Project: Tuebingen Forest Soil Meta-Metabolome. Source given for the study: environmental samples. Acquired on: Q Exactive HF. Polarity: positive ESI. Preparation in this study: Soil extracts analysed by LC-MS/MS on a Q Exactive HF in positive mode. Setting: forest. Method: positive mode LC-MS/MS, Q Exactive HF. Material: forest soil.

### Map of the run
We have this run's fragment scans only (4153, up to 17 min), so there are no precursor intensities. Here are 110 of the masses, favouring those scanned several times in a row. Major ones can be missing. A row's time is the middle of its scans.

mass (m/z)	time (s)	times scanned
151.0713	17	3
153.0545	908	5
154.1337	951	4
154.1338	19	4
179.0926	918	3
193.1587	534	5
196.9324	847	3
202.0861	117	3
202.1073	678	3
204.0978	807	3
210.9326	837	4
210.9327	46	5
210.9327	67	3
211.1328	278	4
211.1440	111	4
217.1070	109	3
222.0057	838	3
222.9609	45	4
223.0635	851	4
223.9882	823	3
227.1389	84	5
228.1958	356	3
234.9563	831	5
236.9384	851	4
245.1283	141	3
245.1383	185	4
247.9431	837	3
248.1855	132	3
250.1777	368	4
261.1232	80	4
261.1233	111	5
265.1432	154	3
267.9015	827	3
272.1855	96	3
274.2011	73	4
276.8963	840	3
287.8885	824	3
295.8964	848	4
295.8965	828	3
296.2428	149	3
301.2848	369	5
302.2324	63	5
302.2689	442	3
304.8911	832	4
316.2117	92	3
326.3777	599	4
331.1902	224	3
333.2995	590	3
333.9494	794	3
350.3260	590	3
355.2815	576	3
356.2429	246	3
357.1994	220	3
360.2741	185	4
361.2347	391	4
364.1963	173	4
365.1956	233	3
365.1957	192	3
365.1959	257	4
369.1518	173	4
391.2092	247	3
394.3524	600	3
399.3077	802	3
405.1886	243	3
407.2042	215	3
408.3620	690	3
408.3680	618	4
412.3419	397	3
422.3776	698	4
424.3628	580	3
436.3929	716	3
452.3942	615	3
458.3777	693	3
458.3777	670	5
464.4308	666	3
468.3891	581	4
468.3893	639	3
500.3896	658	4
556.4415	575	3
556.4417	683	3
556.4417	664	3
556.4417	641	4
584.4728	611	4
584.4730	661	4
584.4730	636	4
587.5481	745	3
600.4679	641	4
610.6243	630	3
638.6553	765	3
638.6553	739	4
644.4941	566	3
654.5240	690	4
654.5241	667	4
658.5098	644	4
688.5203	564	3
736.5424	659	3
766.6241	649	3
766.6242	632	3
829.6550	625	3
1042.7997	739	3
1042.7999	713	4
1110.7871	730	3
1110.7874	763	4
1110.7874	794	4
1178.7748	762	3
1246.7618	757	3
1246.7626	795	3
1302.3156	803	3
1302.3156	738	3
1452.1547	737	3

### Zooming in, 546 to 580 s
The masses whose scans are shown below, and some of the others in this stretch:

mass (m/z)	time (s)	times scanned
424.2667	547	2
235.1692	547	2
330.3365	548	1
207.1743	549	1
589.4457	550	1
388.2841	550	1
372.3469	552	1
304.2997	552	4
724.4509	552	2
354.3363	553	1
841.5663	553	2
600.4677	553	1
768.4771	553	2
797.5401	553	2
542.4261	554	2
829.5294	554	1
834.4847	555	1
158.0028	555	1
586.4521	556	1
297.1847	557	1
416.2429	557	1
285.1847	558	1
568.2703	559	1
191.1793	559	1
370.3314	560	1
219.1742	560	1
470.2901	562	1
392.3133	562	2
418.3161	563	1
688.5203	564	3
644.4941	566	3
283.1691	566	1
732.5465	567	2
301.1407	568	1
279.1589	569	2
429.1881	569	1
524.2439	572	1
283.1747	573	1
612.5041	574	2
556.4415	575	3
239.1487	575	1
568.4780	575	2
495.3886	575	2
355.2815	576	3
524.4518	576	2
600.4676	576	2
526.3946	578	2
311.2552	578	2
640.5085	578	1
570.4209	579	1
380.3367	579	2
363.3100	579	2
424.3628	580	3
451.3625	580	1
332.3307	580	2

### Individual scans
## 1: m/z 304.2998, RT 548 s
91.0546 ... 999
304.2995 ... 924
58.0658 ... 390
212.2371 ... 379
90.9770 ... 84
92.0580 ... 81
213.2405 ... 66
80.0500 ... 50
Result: Benzododecinium, CCCCCCCCCCCC[N+](C)(C)Cc1ccccc1 or a close isomer (C21H38N, [M]+). Confidence 0.95. Class: Benzene and substituted derivatives.
Peak assignments: 58.0658 = C3H8N+ | 80.0500 = C5H6N+ | 91.0546 = C7H7+ | 212.2371 = C14H30N+ | 304.2995 = precursor

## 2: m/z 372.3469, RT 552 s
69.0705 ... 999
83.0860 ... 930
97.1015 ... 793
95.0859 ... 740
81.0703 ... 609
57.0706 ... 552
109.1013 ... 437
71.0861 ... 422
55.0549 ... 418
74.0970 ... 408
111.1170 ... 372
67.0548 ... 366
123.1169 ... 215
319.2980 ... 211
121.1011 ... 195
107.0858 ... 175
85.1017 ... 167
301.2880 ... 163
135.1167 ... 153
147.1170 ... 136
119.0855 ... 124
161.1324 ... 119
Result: The ion is C22H46NO3+. Confidence 0.99.
Peak assignments: 55.0549 = C4H7+ | 57.0706 = C4H9+ | 67.0548 = C5H7+ | 69.0705 = C5H9+ | 71.0861 = C5H11+ | 81.0703 = C6H9+ | 83.0860 = C6H11+ | 85.1017 = C6H13+ | 95.0859 = C7H11+ | 97.1015 = C7H13+ | 107.0858 = C8H11+ | 109.1013 = C8H13+ | 111.1170 = C8H15+ | 119.0855 = C9H11+ | 121.1011 = C9H13+ | 123.1169 = C9H15+ | 135.1167 = C10H15+ | 147.1170 = C11H15+ | 161.1324 = C12H17+

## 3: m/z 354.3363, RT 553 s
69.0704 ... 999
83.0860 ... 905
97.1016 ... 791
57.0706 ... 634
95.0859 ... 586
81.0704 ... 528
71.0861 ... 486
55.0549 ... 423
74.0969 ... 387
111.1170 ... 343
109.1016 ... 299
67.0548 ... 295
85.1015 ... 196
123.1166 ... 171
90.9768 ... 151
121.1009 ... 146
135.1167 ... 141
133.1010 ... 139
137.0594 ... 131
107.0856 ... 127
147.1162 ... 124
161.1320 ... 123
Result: The ion is C22H44NO2+. Confidence 1.00.
Peak assignments: 55.0549 = C4H7+ | 57.0706 = C4H9+ | 67.0548 = C5H7+ | 69.0704 = C5H9+ | 71.0861 = C5H11+ | 74.0969 = C4H12N+ | 81.0704 = C6H9+ | 83.0860 = C6H11+ | 85.1015 = C6H13+ | 95.0859 = C7H11+ | 97.1016 = C7H13+ | 107.0856 = C8H11+ | 109.1016 = C8H13+ | 111.1170 = C8H15+ | 121.1009 = C9H13+ | 123.1166 = C9H15+ | 133.1010 = C10H13+ | 135.1167 = C10H15+ | 147.1162 = C11H15+ | 161.1320 = C12H17+

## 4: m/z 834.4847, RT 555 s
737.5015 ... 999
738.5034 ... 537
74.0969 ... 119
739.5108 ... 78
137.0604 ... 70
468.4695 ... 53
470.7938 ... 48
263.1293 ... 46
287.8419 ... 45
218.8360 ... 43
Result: By mass alone: 137.0604 C8H9O2+, 74.0969 C4H12N+.

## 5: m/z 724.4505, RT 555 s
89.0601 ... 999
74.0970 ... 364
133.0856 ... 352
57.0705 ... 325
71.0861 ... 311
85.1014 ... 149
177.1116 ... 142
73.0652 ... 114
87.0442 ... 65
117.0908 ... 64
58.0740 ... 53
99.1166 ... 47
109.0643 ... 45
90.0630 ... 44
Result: The ion is C32H70NO14S+. Confidence 0.94.
Peak assignments: 57.0705 = C4H9+ | 71.0861 = C5H11+ | 73.0652 = C4H9O+ | 85.1014 = C6H13+ | 87.0442 = C4H7O2+ | 89.0601 = C4H9O2+ | 99.1166 = C7H15+ | 109.0643 = C7H9O+ | 117.0908 = C6H13O2+ | 133.0856 = C6H13O3+

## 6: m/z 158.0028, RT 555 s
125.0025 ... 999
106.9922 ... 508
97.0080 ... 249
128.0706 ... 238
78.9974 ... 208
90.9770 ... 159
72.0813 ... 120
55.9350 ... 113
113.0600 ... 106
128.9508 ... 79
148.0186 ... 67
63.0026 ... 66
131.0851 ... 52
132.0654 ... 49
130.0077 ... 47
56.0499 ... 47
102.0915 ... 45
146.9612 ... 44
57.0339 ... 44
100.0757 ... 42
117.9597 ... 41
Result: No confident match or formula.

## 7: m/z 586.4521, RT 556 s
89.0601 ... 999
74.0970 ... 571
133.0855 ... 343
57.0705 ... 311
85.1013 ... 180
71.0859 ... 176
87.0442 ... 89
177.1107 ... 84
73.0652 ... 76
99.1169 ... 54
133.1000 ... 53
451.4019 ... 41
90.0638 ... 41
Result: The ion is C29H64NO10+. Confidence 1.00.
Peak assignments: 57.0705 = C4H9+ | 71.0859 = C5H11+ | 73.0652 = C4H9O+ | 85.1013 = C6H13+ | 87.0442 = C4H7O2+ | 89.0601 = C4H9O2+ | 99.1169 = C7H15+ | 133.0855 = C6H13O3+

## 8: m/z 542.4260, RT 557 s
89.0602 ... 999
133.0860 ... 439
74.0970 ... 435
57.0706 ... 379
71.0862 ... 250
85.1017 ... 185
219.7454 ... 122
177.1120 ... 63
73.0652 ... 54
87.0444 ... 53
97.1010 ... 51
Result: The ion is C27H60NO9+. Confidence 1.00. Class: Organooxygen compounds.
Peak assignments: 57.0706 = C4H9+ | 71.0862 = C5H11+ | 73.0652 = C4H9O+ | 85.1017 = C6H13+ | 87.0444 = C4H7O2+ | 89.0602 = C4H9O2+ | 97.1010 = C7H13+ | 133.0860 = C6H13O3+ | 177.1120 = C8H17O4+

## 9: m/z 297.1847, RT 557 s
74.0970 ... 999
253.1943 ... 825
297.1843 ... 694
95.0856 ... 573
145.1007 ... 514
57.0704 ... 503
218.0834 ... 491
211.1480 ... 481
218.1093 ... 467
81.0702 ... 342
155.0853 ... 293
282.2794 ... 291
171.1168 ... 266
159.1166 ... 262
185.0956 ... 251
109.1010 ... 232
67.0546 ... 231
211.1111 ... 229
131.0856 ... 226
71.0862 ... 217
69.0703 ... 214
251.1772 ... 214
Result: The ion is C20H25O2+. A better scan would help confirm this. Confidence 0.98.
Peak assignments: 57.0704 = C4H9+ | 67.0546 = C5H7+ | 69.0703 = C5H9+ | 71.0862 = C5H11+ | 81.0702 = C6H9+ | 95.0856 = C7H11+ | 109.1010 = C8H13+ | 131.0856 = C10H11+ | 145.1007 = C11H13+ | 155.0853 = C12H11+ | 159.1166 = C12H15+ | 171.1168 = C13H15+ | 211.1480 = C16H19+ | 218.1093 = C17H14+• | 297.1843 = precursor

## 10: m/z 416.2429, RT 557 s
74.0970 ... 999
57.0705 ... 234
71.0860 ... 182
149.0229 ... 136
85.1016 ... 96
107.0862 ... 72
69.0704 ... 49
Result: Tentative formulas, best first: C24H34NO5+ 0.84. Assuming C24H34NO5+: fragment formulas: 149.0229 C8H5O3+, 107.0862 C8H11+, 85.1016 C6H13+, 74.0970 C4H12N+, 71.0860 C5H11+, 69.0704 C5H9+, 57.0705 C4H9+.

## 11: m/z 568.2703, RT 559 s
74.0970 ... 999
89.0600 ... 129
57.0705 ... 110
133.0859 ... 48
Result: Tentative formulas, best first: C35H38NO6+ 0.10. By mass alone: 89.0600 C4H9O2+, 74.0970 C4H12N+, 57.0705 C4H9+.

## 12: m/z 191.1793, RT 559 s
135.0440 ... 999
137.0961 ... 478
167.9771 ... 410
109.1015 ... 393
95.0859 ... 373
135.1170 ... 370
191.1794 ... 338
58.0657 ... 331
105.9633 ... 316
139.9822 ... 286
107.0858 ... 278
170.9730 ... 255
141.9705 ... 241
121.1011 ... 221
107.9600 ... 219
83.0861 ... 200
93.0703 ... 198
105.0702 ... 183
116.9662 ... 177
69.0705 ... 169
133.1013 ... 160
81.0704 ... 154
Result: Ion formula probably C14H23+. Much of the strong signal is not assigned to this ion.

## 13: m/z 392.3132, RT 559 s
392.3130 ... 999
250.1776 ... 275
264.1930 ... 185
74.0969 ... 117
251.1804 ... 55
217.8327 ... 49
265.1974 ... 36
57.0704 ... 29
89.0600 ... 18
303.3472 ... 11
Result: The ion is C22H43NNaO3+. This ion alone may not settle the call. Confidence 0.98.
Peak assignments: 57.0704 = C4H9+ | 74.0969 = C4H12N+ | 250.1776 = C13H25NNaO2+ | 392.3130 = precursor

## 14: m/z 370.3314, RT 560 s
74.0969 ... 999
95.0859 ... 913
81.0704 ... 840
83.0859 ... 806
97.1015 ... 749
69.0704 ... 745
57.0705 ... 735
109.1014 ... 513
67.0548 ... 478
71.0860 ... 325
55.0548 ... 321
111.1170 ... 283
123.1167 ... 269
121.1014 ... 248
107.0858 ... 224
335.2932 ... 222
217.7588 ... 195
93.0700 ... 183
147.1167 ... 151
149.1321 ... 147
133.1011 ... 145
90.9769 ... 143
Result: The ion is C22H44NO3+. Confidence 1.00.
Peak assignments: 55.0548 = C4H7+ | 57.0705 = C4H9+ | 67.0548 = C5H7+ | 69.0704 = C5H9+ | 71.0860 = C5H11+ | 81.0704 = C6H9+ | 83.0859 = C6H11+ | 93.0700 = C7H9+ | 95.0859 = C7H11+ | 97.1015 = C7H13+ | 107.0858 = C8H11+ | 109.1014 = C8H13+ | 111.1170 = C8H15+ | 121.1014 = C9H13+ | 123.1167 = C9H15+ | 133.1011 = C10H13+ | 147.1167 = C11H15+ | 149.1321 = C11H17+

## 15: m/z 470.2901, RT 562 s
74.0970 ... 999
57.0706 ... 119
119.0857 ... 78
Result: Ion formula probably C28H40NO5+. This ion alone may not settle the call. Confidence 0.52.
Peak assignments: 57.0706 = C4H9+ | 74.0970 = C4H12N+ | 119.0857 = C9H11+

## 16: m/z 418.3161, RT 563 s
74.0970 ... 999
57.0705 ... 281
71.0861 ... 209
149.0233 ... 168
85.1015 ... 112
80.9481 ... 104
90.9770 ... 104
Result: The ion is C22H44NO6+. Confidence 1.00.
Peak assignments: 57.0705 = C4H9+ | 71.0861 = C5H11+ | 74.0970 = C4H12N+ | 85.1015 = C6H13+ | 149.0233 = C8H5O3+

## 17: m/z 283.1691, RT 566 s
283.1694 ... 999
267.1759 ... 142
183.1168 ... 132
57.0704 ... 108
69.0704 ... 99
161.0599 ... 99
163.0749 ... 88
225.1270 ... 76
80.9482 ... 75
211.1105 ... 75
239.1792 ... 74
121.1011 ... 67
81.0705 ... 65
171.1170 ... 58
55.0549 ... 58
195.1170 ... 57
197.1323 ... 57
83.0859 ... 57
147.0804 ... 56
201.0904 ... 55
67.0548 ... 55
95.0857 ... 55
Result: The ion is C19H23O2+. Confidence 0.98.
Peak assignments: 55.0549 = C4H7+ | 57.0704 = C4H9+ | 67.0548 = C5H7+ | 69.0704 = C5H9+ | 81.0705 = C6H9+ | 83.0859 = C6H11+ | 95.0857 = C7H11+ | 121.1011 = C9H13+ | 147.0804 = C10H11O+ | 161.0599 = C10H9O2+ | 163.0749 = C10H11O2+ | 171.1170 = C13H15+ | 183.1168 = C14H15+ | 195.1170 = C15H15+ | 197.1323 = C15H17+ | 225.1270 = C16H17O+ | 239.1792 = C18H23+ | 283.1694 = precursor

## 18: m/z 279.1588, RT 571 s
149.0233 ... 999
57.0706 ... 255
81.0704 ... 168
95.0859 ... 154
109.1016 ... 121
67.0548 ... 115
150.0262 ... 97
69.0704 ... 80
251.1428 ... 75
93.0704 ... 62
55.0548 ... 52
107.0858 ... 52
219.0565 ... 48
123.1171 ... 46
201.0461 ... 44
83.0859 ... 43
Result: Tentative: Dibutyl phthalate (C16H22O4, [M+H]+), CCCCOC(=O)c1ccccc1C(=O)OCCCC, or a close isomer.
Peak assignments: 55.0548 = C4H7+ | 57.0706 = C4H9+ | 67.0548 = C5H7+ | 69.0704 = C5H9+ | 81.0704 = C6H9+ | 95.0859 = C7H11+ | 109.1016 = C8H13+ | 123.1171 = C9H15+ | 149.0233 = C8H5O3+

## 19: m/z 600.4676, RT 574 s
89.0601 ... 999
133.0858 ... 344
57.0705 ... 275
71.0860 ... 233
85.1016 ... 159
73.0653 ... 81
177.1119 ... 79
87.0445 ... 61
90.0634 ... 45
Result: Neutral formula C30H62O10 ([M+NH4]+); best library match Polidocanol, SMILES CCCCCCCCCCCCOCCOCCOCCOCCOCCOCCOCCOCCOCCO. Chain, branch and double-bond positions are not determined.
Peak assignments: 57.0705 = C4H9+ | 71.0860 = C5H11+ | 73.0653 = C4H9O+ | 85.1016 = C6H13+ | 87.0445 = C4H7O2+ | 89.0601 = C4H9O2+ | 133.0858 = C6H13O3+ | 177.1119 = C8H17O4+

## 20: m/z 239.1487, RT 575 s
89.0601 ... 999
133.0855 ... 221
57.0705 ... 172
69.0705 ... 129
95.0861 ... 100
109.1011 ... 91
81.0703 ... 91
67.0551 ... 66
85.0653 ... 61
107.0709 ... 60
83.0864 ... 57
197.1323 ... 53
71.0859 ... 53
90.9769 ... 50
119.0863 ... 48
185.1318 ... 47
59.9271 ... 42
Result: The ion is C10H23O6+. Possibly formed in the source. Confidence 1.00.
Peak assignments: 57.0705 = C4H9+ | 67.0551 = C5H7+ | 69.0705 = C5H9+ | 71.0859 = C5H11+ | 81.0703 = C6H9+ | 83.0864 = C6H11+ | 85.0653 = C5H9O+ | 89.0601 = C4H9O2+ | 95.0861 = C7H11+ | 107.0709 = C4H11O3+ | 109.1011 = C8H13+ | 119.0863 = C9H11+ | 133.0855 = C6H13O3+

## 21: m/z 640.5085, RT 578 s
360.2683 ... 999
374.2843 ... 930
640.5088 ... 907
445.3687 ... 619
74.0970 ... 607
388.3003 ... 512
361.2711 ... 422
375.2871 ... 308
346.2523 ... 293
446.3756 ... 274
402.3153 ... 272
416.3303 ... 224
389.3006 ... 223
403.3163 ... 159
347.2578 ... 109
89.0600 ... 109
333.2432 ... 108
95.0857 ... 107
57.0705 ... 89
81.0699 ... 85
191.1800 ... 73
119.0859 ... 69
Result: By mass alone: 119.0859 C9H11+, 95.0857 C7H11+, 89.0600 C4H9O2+, 81.0699 C6H9+, 74.0970 C4H12N+, 57.0705 C4H9+.

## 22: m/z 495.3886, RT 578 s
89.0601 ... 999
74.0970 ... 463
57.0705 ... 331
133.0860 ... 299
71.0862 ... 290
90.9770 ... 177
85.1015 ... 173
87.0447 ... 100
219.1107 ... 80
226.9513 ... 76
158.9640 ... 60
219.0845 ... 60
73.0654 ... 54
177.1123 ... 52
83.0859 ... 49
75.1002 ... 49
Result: C26H55O8+; most likely C26H54O8 as [M+H]+. No structure assigned. Confidence 0.91. Class: Organooxygen compounds.
Peak assignments: 57.0705 = C4H9+ | 71.0862 = C5H11+ | 73.0654 = C4H9O+ | 83.0859 = C6H11+ | 85.1015 = C6H13+ | 87.0447 = C4H7O2+ | 89.0601 = C4H9O2+ | 133.0860 = C6H13O3+ | 177.1123 = C8H17O4+
Candidates for C26H54O8 [M+H]+, with the chance of each: Dodecylheptaglycol, CCCCCCCCCCCCOCCOCCOCCOCCOCCOCCOCCO, p=0.48 | not listed, p=0.52

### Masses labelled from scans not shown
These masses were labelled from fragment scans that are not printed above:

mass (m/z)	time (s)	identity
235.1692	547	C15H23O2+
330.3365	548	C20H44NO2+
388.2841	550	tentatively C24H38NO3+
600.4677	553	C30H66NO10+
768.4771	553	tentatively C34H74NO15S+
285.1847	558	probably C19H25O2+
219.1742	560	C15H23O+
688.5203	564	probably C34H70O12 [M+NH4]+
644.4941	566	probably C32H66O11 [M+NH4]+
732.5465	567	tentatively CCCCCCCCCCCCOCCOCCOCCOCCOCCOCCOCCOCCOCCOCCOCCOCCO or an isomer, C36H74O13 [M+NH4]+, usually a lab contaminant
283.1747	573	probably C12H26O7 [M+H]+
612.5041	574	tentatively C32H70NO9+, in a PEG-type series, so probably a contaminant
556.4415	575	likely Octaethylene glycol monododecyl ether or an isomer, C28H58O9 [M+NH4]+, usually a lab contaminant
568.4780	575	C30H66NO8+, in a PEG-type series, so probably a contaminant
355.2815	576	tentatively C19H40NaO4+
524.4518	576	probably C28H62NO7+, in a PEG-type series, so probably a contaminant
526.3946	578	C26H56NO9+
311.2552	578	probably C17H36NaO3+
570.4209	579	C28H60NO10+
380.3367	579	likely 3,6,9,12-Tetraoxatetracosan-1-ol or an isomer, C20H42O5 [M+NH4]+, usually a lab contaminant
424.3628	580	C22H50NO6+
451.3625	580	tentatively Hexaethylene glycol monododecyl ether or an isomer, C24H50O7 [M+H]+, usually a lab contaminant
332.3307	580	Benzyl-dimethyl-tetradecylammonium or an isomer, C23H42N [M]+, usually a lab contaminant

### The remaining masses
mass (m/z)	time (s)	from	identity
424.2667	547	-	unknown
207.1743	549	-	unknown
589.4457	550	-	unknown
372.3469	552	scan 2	C22H46NO3+
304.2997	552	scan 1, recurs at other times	Benzododecinium or an isomer, C21H38N [M]+, usually a lab contaminant (perhaps background, or a peak's tail)
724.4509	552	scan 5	C32H70NO14S+
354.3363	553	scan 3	C22H44NO2+
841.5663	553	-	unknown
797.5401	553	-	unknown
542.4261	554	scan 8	C27H60NO9+
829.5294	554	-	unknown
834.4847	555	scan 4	unknown
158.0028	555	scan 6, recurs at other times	unknown (perhaps background, or a peak's tail)
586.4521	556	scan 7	C29H64NO10+
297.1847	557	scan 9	probably C20H25O2+
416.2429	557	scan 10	unknown
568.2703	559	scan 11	unknown
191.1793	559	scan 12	tentatively C14H23+ (the spectrum may be mixed)
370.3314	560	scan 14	C22H44NO3+
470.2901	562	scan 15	tentatively C28H40NO5+
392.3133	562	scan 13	probably C22H43NNaO3+
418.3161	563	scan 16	C22H44NO6+
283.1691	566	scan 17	C19H23O2+
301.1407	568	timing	probably [M+Na]+ of the molecule that gives 279.1589 (tentatively Dibutyl phthalate or an isomer), usually a lab contaminant
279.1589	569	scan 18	tentatively Dibutyl phthalate or an isomer, C16H22O4 [M+H]+, usually a lab contaminant
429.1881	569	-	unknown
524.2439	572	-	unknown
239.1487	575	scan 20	C10H23O6+
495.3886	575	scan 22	probably C26H54O8 [M+H]+
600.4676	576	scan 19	putatively Polidocanol or an isomer, C30H62O10 [M+NH4]+, usually a lab contaminant
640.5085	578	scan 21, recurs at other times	unknown (perhaps background, or a peak's tail)
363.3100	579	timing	probably [M+H]+ of the molecule that gives 380.3367 (likely 3,6,9,12-Tetraoxatetracosan-1-ol or an isomer), usually a lab contaminant

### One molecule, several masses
- At 569 s, 2 masses probably come from one molecule, tentatively Dibutyl phthalate or an isomer (C16H22O4), usually a lab contaminant: 279.1589 [M+H]+ and 301.1407 [M+Na]+.
- At 579 s, 2 masses probably come from one molecule, likely 3,6,9,12-Tetraoxatetracosan-1-ol or an isomer (C20H42O5), usually a lab contaminant: 380.3367 [M+NH4]+ and 363.3100 [M+H]+.